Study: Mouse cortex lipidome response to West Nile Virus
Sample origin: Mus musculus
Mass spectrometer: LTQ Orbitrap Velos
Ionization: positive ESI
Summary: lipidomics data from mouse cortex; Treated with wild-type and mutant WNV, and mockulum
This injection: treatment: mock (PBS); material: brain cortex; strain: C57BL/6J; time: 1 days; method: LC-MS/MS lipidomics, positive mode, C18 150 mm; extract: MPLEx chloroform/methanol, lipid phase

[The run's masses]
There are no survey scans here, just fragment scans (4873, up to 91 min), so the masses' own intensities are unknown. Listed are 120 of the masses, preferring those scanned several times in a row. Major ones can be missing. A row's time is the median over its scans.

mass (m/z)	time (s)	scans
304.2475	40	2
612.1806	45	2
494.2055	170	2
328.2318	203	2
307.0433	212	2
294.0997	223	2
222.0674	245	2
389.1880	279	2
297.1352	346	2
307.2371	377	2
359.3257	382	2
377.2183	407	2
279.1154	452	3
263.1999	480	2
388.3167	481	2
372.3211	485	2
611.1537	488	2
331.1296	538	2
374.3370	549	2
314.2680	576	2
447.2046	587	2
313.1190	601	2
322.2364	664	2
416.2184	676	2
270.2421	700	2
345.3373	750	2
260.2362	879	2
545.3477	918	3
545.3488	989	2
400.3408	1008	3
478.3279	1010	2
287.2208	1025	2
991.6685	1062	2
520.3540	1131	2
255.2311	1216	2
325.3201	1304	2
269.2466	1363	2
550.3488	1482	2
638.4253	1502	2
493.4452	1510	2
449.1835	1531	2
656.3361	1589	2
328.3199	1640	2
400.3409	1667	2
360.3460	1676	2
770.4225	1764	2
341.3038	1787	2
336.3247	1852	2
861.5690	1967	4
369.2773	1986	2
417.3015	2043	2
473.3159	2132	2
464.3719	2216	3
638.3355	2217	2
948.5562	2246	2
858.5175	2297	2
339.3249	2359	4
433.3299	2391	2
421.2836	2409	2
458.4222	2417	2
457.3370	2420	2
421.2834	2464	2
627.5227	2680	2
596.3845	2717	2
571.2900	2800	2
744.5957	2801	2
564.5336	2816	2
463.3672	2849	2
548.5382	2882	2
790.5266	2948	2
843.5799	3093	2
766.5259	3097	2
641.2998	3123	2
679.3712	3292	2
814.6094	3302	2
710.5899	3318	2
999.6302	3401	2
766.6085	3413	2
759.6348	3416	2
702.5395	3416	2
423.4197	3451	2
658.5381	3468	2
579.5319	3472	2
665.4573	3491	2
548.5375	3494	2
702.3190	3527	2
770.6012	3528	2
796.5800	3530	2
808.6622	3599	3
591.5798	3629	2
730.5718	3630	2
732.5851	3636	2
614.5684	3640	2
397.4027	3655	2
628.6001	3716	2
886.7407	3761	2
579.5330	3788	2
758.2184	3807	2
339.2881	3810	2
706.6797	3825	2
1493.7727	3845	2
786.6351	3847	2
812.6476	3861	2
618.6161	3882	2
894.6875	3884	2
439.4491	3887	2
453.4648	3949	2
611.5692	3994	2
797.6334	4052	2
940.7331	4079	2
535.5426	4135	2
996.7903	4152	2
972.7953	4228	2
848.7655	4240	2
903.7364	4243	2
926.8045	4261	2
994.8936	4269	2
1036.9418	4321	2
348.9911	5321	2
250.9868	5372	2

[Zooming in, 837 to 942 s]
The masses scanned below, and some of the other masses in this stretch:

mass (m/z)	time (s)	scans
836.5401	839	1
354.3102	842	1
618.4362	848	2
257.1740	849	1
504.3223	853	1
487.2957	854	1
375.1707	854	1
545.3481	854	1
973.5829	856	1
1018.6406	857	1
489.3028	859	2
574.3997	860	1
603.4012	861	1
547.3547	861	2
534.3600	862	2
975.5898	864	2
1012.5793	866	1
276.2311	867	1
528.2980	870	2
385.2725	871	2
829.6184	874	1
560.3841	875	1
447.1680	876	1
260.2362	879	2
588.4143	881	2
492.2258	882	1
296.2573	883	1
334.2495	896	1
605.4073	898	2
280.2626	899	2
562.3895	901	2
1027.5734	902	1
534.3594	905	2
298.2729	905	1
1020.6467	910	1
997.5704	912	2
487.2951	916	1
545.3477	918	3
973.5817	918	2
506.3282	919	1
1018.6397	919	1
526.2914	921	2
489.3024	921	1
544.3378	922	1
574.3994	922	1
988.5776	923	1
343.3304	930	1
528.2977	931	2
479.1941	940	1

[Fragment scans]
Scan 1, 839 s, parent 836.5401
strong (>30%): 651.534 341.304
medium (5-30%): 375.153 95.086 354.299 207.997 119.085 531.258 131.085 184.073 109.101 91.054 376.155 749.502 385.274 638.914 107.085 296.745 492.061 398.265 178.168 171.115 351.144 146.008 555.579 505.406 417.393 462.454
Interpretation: phosphatidylserine; PS 40:6; C46H78NO10P; [M+H]+. Only the total of carbons and double bonds is known.
Annotated peaks:
91.054 = C7H7+
95.086 = C7H11+
107.085 = C8H11+
109.101 = C8H13+
119.085 = C9H11+
131.085 = C10H11+
146.008 = C4H4NO5+
341.304 = C21H41O3+
351.144 = C18H23O7+
354.299 = C21H40NO3+
385.274 = C25H37O3+
398.265 = C18H41NO6P+
417.393 = C25H53O4+
505.406 = C35H53O2+

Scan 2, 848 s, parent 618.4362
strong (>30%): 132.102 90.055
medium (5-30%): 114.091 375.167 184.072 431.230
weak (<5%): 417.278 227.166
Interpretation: Ranked ion formulas (unconfirmed): C36H60NO7+, score 0.09. Low-mass fragments fit 114.091 C6H12NO+, 90.055 C3H8NO2+.

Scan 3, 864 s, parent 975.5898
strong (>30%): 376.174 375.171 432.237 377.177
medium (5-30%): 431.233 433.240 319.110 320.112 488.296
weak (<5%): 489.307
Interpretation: Ion formula probably C58H87O8P2+. The selected precursor is its M+2 isotope peak.

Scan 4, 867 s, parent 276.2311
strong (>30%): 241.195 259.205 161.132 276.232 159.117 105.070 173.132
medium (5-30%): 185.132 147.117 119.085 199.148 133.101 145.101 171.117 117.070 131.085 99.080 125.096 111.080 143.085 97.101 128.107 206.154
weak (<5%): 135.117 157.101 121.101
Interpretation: Composition C18H30NO+; not identified further.
Annotated peaks:
97.101 = C7H13+ (C11H17NO lost)
99.080 = C6H11O+ (C12H19N lost)
105.070 = C8H9+ (C10H21NO lost)
111.080 = C7H11O+ (C11H19N lost)
117.070 = C9H9+ (C9H21NO lost)
119.085 = C9H11+ (C9H19NO lost)
121.101 = C9H13+ (C9H17NO lost)
125.096 = C8H13O+ (C10H17N lost)
128.107 = C7H14NO+ (C11H16 lost)
131.085 = C10H11+ (C8H19NO lost)
133.101 = C10H13+ (C8H17NO lost)
135.117 = C10H15+ (C8H15NO lost)
143.085 = C11H11+
145.101 = C11H13+ (C7H17NO lost)
147.117 = C11H15+ (C7H15NO lost)
159.117 = C12H15+ (C6H15NO lost)
161.132 = C12H17+ (C6H13NO lost)
173.132 = C13H17+ (C5H13NO lost)
199.148 = C15H19+
206.154 = C13H20NO+ (C5H10 lost)
241.195 = C18H25+ (H2O + NH3 lost)
259.205 = C18H27O+ (NH3 lost)
276.232 = C18H30NO+ precursor

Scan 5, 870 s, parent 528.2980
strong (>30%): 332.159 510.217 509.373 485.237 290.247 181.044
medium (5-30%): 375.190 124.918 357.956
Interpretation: Ion formula probably C27H45NO7P+. The selected precursor is its M+2 isotope peak.

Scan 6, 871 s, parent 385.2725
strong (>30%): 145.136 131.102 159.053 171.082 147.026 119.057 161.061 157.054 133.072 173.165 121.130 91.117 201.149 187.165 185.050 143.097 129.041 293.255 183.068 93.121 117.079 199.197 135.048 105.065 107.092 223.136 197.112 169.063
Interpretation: Composition C25H37O3+; not identified further. A better scan would help confirm this. Some main peaks are unassigned, so the spectrum may be mixed.

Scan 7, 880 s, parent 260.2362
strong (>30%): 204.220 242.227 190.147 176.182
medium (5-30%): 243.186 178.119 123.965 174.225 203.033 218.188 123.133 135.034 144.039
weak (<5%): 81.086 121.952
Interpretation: Composition C18H30N+; not identified further. A better scan would help confirm this. Some main peaks are unassigned, so the spectrum may be mixed.

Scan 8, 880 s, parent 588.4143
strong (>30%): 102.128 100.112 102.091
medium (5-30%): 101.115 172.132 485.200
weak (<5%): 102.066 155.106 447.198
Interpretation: Ranked ion formulas (unconfirmed): C37H54N3O3+, score 0.37. Low-mass fragments fit 102.128 C6H16N+, 102.091 C5H12NO+, 100.112 C6H14N+.

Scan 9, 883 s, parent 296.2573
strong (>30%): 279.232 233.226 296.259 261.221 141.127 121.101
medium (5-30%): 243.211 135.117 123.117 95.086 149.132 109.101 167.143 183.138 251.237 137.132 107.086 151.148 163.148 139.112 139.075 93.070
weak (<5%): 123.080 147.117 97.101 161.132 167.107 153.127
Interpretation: Composition C18H34NO2+; not identified further.
Annotated peaks:
93.070 = C7H9+
95.086 = C7H11+
97.101 = C7H13+ (C11H21NO2 lost)
107.086 = C8H11+ (C10H23NO2 lost)
109.101 = C8H13+ (C10H21NO2 lost)
121.101 = C9H13+ (C9H21NO2 lost)
123.080 = C8H11O+ (C10H23NO lost)
123.117 = C9H15+ (C9H19NO2 lost)
135.117 = C10H15+ (C8H19NO2 lost)
137.132 = C10H17+ (C8H17NO2 lost)
139.075 = C8H11O2+ (C10H23N lost)
139.112 = C9H15O+ (C9H19NO lost)
141.127 = C9H17O+ (C9H17NO lost)
147.117 = C11H15+
149.132 = C11H17+ (C7H17NO2 lost)
151.148 = C11H19+ (C7H15NO2 lost)
153.127 = C10H17O+ (C8H17NO lost)
161.132 = C12H17+
163.148 = C12H19+ (C6H15NO2 lost)
167.107 = C10H15O2+ (C8H19N lost)
167.143 = C11H19O+ (C7H15NO lost)
183.138 = C11H19O2+ (C7H15N lost)
233.226 = C17H29+ (CH5NO2 lost)
243.211 = C18H27+ (2 H2O + NH3 lost)
251.237 = C17H31O+ (CH3NO lost)
261.221 = C18H29O+ (H2O + NH3 lost)
279.232 = C18H31O2+ (NH3 lost)
296.259 = C18H34NO2+ precursor

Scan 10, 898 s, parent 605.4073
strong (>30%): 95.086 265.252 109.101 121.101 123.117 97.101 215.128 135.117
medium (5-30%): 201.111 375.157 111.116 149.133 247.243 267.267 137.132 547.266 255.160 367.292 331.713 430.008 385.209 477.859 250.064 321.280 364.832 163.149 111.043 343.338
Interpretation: Low-mass fragments fit 163.149 C12H19+, 149.133 C11H17+, 137.132 C10H17+, 135.117 C10H15+, 123.117 C9H15+, 121.101 C9H13+, 111.116 C8H15+, 109.101 C8H13+, 97.101 C7H13+, 95.086 C7H11+.

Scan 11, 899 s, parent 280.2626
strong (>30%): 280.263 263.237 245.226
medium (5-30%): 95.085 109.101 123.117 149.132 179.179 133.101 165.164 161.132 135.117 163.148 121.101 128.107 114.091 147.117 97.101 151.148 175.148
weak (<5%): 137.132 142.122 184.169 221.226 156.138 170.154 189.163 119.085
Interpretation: Composition C18H34NO+; not identified further.
Annotated peaks:
95.085 = C7H11+ (C11H23NO lost)
97.101 = C7H13+ (C11H21NO lost)
109.101 = C8H13+ (C10H21NO lost)
114.091 = C6H12NO+ (C12H22 lost)
119.085 = C9H11+
121.101 = C9H13+ (C9H21NO lost)
123.117 = C9H15+ (C9H19NO lost)
128.107 = C7H14NO+ (C11H20 lost)
133.101 = C10H13+
135.117 = C10H15+ (C8H19NO lost)
137.132 = C10H17+ (C8H17NO lost)
142.122 = C8H16NO+ (C10H18 lost)
147.117 = C11H15+
149.132 = C11H17+ (C7H17NO lost)
151.148 = C11H19+ (C7H15NO lost)
156.138 = C9H18NO+ (C9H16 lost)
163.148 = C12H19+ (C6H15NO lost)
165.164 = C12H21+ (C6H13NO lost)
170.154 = C10H20NO+ (C8H14 lost)
179.179 = C13H23+ (C5H11NO lost)
184.169 = C11H22NO+ (C7H12 lost)
221.226 = C16H29+ (C2H5NO lost)
245.226 = C18H29+ (H2O + NH3 lost)
263.237 = C18H31O+ (NH3 lost)
280.263 = C18H34NO+ precursor

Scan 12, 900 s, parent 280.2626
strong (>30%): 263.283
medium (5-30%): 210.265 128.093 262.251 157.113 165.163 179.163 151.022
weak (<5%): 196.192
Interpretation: Composition C18H34NO+; not identified further. A better scan would help confirm this. Some main peaks are unassigned, so the spectrum may be mixed.

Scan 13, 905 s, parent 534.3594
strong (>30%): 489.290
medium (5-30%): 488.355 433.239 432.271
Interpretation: Ranked ion formulas (unconfirmed): C31H52NO4S+, score 0.41; C25H53NNaO9+, score 0.41. Precursor loses CH2O2 to 488.355.

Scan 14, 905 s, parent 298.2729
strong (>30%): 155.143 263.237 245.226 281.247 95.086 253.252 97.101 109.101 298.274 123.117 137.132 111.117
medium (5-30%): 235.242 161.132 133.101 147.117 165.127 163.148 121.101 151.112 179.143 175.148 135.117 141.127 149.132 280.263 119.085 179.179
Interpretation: Composition C18H36NO2+; not identified further.
Structure candidates for C18H35NO2 [M+H]+, most likely first:
CCCCCCCCCC(=O)CCCCCCCC(N)=O (in silico) 0.13
10-oxooctadecanamide, CCCCCCCCC(=O)CCCCCCCCC(N)=O 0.03
not listed 0.84
Annotated peaks:
95.086 = C7H11+
97.101 = C7H13+
109.101 = C8H13+ (C10H23NO2 lost)
111.117 = C8H15+ (C10H21NO2 lost)
119.085 = C9H11+
121.101 = C9H13+
123.117 = C9H15+ (C9H21NO2 lost)
133.101 = C10H13+
135.117 = C10H15+
137.132 = C10H17+ (C8H19NO2 lost)
141.127 = C9H17O+ (C9H19NO lost)
147.117 = C11H15+
149.132 = C11H17+
151.112 = C10H15O+
155.143 = C10H19O+ (C8H17NO lost)
161.132 = C12H17+
163.148 = C12H19+
179.179 = C13H23+ (C5H13NO2 lost)
235.242 = C17H31+ (CH5NO2 lost)
245.226 = C18H29+ (2 H2O + NH3 lost)
253.252 = C17H33O+ (CH3NO lost)
263.237 = C18H31O+ (H2O + NH3 lost)
280.263 = C18H34NO+ (H2O lost)
281.247 = C18H33O2+ (NH3 lost)
298.274 = C18H36NO2+ precursor

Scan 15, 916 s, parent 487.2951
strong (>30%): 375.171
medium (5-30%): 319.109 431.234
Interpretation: [M+H]+ of C29H43O4P; best candidate, uncertain: CC(C)(C)c1cc2c(c(C(C)(C)C)c1)OP(=O)(O)Oc1c(cc(C(C)(C)C)cc1C(C)(C)C)C2.
Structure candidates for C29H43O4P [M+H]+, most likely first:
CC(C)(C)c1cc2c(c(C(C)(C)C)c1)OP(=O)(O)Oc1c(cc(C(C)(C)C)cc1C(C)(C)C)C2 0.54
CC(C)(C)c1ccc2c(C(C)(C)C)c1Cc1c(C(C)(C)C)ccc(c1C(C)(C)C)OP(=O)(O)O2 0.04
COP1(=O)Oc2c(cc(C(C)(C)C)cc2C(C)(C)C)-c2cc(C(C)(C)C)cc(C(C)(C)C)c2O1 0.04
CC(C)(C)c1cc2c(c(C(C)(C)C)c1)Cc1c(cc(C(C)(C)C)cc1C(C)(C)C)OP(=O)(O)O2 0.04
not listed 0.34
Annotated peaks:
319.109 = C17H20O4P+ (C12H24 lost)
375.171 = C21H28O4P+ (C8H16 lost)
431.234 = C25H36O4P+ (C4H8 lost)

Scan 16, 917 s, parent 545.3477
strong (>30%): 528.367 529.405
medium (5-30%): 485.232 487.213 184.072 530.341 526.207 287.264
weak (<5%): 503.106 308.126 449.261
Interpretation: Ion formula probably C31H50N2O4P+. Another ion of the same compound would help confirm this. Some main peaks are unassigned, so the spectrum may be mixed.

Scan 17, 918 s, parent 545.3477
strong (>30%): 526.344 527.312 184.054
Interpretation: Ion formula probably C31H50N2O4P+. Another ion of the same compound would help confirm this.

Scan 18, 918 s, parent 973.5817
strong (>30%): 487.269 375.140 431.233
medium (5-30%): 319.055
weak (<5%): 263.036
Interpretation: Appears at about the same time as scan 15, and the two masses fit one molecule, C29H43O4P, as [M+H]+ there and [2M+H]+ here. So this ion is probably C58H87O8P2+.

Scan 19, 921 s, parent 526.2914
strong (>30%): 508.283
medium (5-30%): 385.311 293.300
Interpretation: Likely the lipid LPE 22:6 (C27H44NO7P, [M+H]+). A better scan would help confirm this.
Annotated peaks:
385.311 = C26H41O2+ (CH4NO5P lost)
508.283 = C27H43NO6P+ (H2O lost)

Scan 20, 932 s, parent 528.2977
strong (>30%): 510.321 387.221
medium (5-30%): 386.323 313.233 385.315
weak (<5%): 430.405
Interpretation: Ion formula probably C27H45NO7P+. The selected precursor is its M+2 isotope peak.

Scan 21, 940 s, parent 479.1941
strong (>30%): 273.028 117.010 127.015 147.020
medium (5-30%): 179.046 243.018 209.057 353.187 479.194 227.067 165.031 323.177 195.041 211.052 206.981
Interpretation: Likely formula C21H36O8P2 ([M+H]+, ion C21H37O8P2+).
Structure candidates for C21H36O8P2 [M+H]+, most likely first:
COP(=O)(OC)OCC1(CO)COP(Oc2ccc(C(C)(C)C)cc2C(C)(C)C)OC1 (in silico) 0.13
not listed 0.87
Annotated peaks:
127.015 = C2H8O4P+
147.020 = C5H8O3P+
165.031 = C5H10O4P+
179.046 = C6H12O4P+
195.041 = C6H12O5P+
206.981 = C2H9O7P2+
209.057 = C7H14O5P+
211.052 = C10H12O3P+
243.018 = C6H13O6P2+
273.028 = C7H15O7P2+
323.177 = C18H28O3P+ (C3H9O5P lost)
353.187 = C19H30O4P+ (C2H7O4P lost)
479.194 = C21H37O8P2+ precursor

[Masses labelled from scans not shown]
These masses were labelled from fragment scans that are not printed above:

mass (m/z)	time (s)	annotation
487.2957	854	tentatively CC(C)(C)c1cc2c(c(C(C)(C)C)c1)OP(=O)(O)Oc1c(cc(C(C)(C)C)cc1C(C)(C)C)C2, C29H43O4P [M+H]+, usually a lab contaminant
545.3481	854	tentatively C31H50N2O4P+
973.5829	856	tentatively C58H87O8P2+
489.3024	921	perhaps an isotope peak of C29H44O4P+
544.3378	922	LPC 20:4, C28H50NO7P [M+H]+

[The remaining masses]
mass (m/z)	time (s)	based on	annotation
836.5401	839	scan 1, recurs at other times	PS 40:6, C46H78NO10P [M+H]+ (perhaps background, or a peak's tail)
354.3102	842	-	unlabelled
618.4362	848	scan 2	unlabelled
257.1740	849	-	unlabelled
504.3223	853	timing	probably [M+NH4]+ of the molecule that gives 487.2957 (C29H43O4P), usually a lab contaminant
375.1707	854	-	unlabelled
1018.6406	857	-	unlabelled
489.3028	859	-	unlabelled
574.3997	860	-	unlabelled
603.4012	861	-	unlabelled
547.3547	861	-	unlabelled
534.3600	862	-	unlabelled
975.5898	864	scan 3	perhaps an isotope peak of C58H87O8P2+
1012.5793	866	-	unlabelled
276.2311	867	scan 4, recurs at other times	C18H30NO+ (perhaps background, or a peak's tail)
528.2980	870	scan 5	perhaps an isotope peak of C27H45NO7P+
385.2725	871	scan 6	probably C25H37O3+ (the spectrum may be mixed)
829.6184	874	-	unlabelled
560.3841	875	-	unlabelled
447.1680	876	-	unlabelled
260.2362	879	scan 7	probably C18H30N+ (the spectrum may be mixed)
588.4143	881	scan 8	unlabelled
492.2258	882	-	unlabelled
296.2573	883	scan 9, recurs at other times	C18H34NO2+ (perhaps background, or a peak's tail)
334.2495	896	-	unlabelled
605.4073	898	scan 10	unlabelled
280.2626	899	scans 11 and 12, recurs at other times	C18H34NO+ (perhaps background, or a peak's tail)
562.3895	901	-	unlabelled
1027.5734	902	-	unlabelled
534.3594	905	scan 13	unlabelled
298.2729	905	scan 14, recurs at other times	C18H36NO2+ (perhaps background, or a peak's tail)
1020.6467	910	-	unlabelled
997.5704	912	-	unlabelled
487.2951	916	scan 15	tentatively CC(C)(C)c1cc2c(c(C(C)(C)C)c1)OP(=O)(O)Oc1c(cc(C(C)(C)C)cc1C(C)(C)C)C2, C29H43O4P [M+H]+, usually a lab contaminant
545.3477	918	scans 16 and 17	tentatively C31H50N2O4P+ (the spectrum may be mixed)
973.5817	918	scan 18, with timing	probably [2M+H]+ of the molecule that gives 487.2951 (C29H43O4P), usually a lab contaminant
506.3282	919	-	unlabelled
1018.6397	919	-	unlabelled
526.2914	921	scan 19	likely LPE 22:6, C27H44NO7P [M+H]+
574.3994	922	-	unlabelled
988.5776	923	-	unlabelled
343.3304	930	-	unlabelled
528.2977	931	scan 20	perhaps an isotope peak of C27H45NO7P+
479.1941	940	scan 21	probably C21H36O8P2 [M+H]+

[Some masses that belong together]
- At 854 s, 2 masses probably come from one molecule, tentatively CC(C)(C)c1cc2c(c(C(C)(C)C)c1)OP(=O)(O)Oc1c(cc(C(C)(C)C)cc1C(C)(C)C)C2 (C29H43O4P), usually a lab contaminant: 487.2957 [M+H]+ and 504.3223 [M+NH4]+.
- At 916 s, 2 masses probably come from one molecule, tentatively CC(C)(C)c1cc2c(c(C(C)(C)C)c1)OP(=O)(O)Oc1c(cc(C(C)(C)C)cc1C(C)(C)C)C2 (C29H43O4P), usually a lab contaminant: 487.2951 [M+H]+ and 973.5817 [2M+H]+.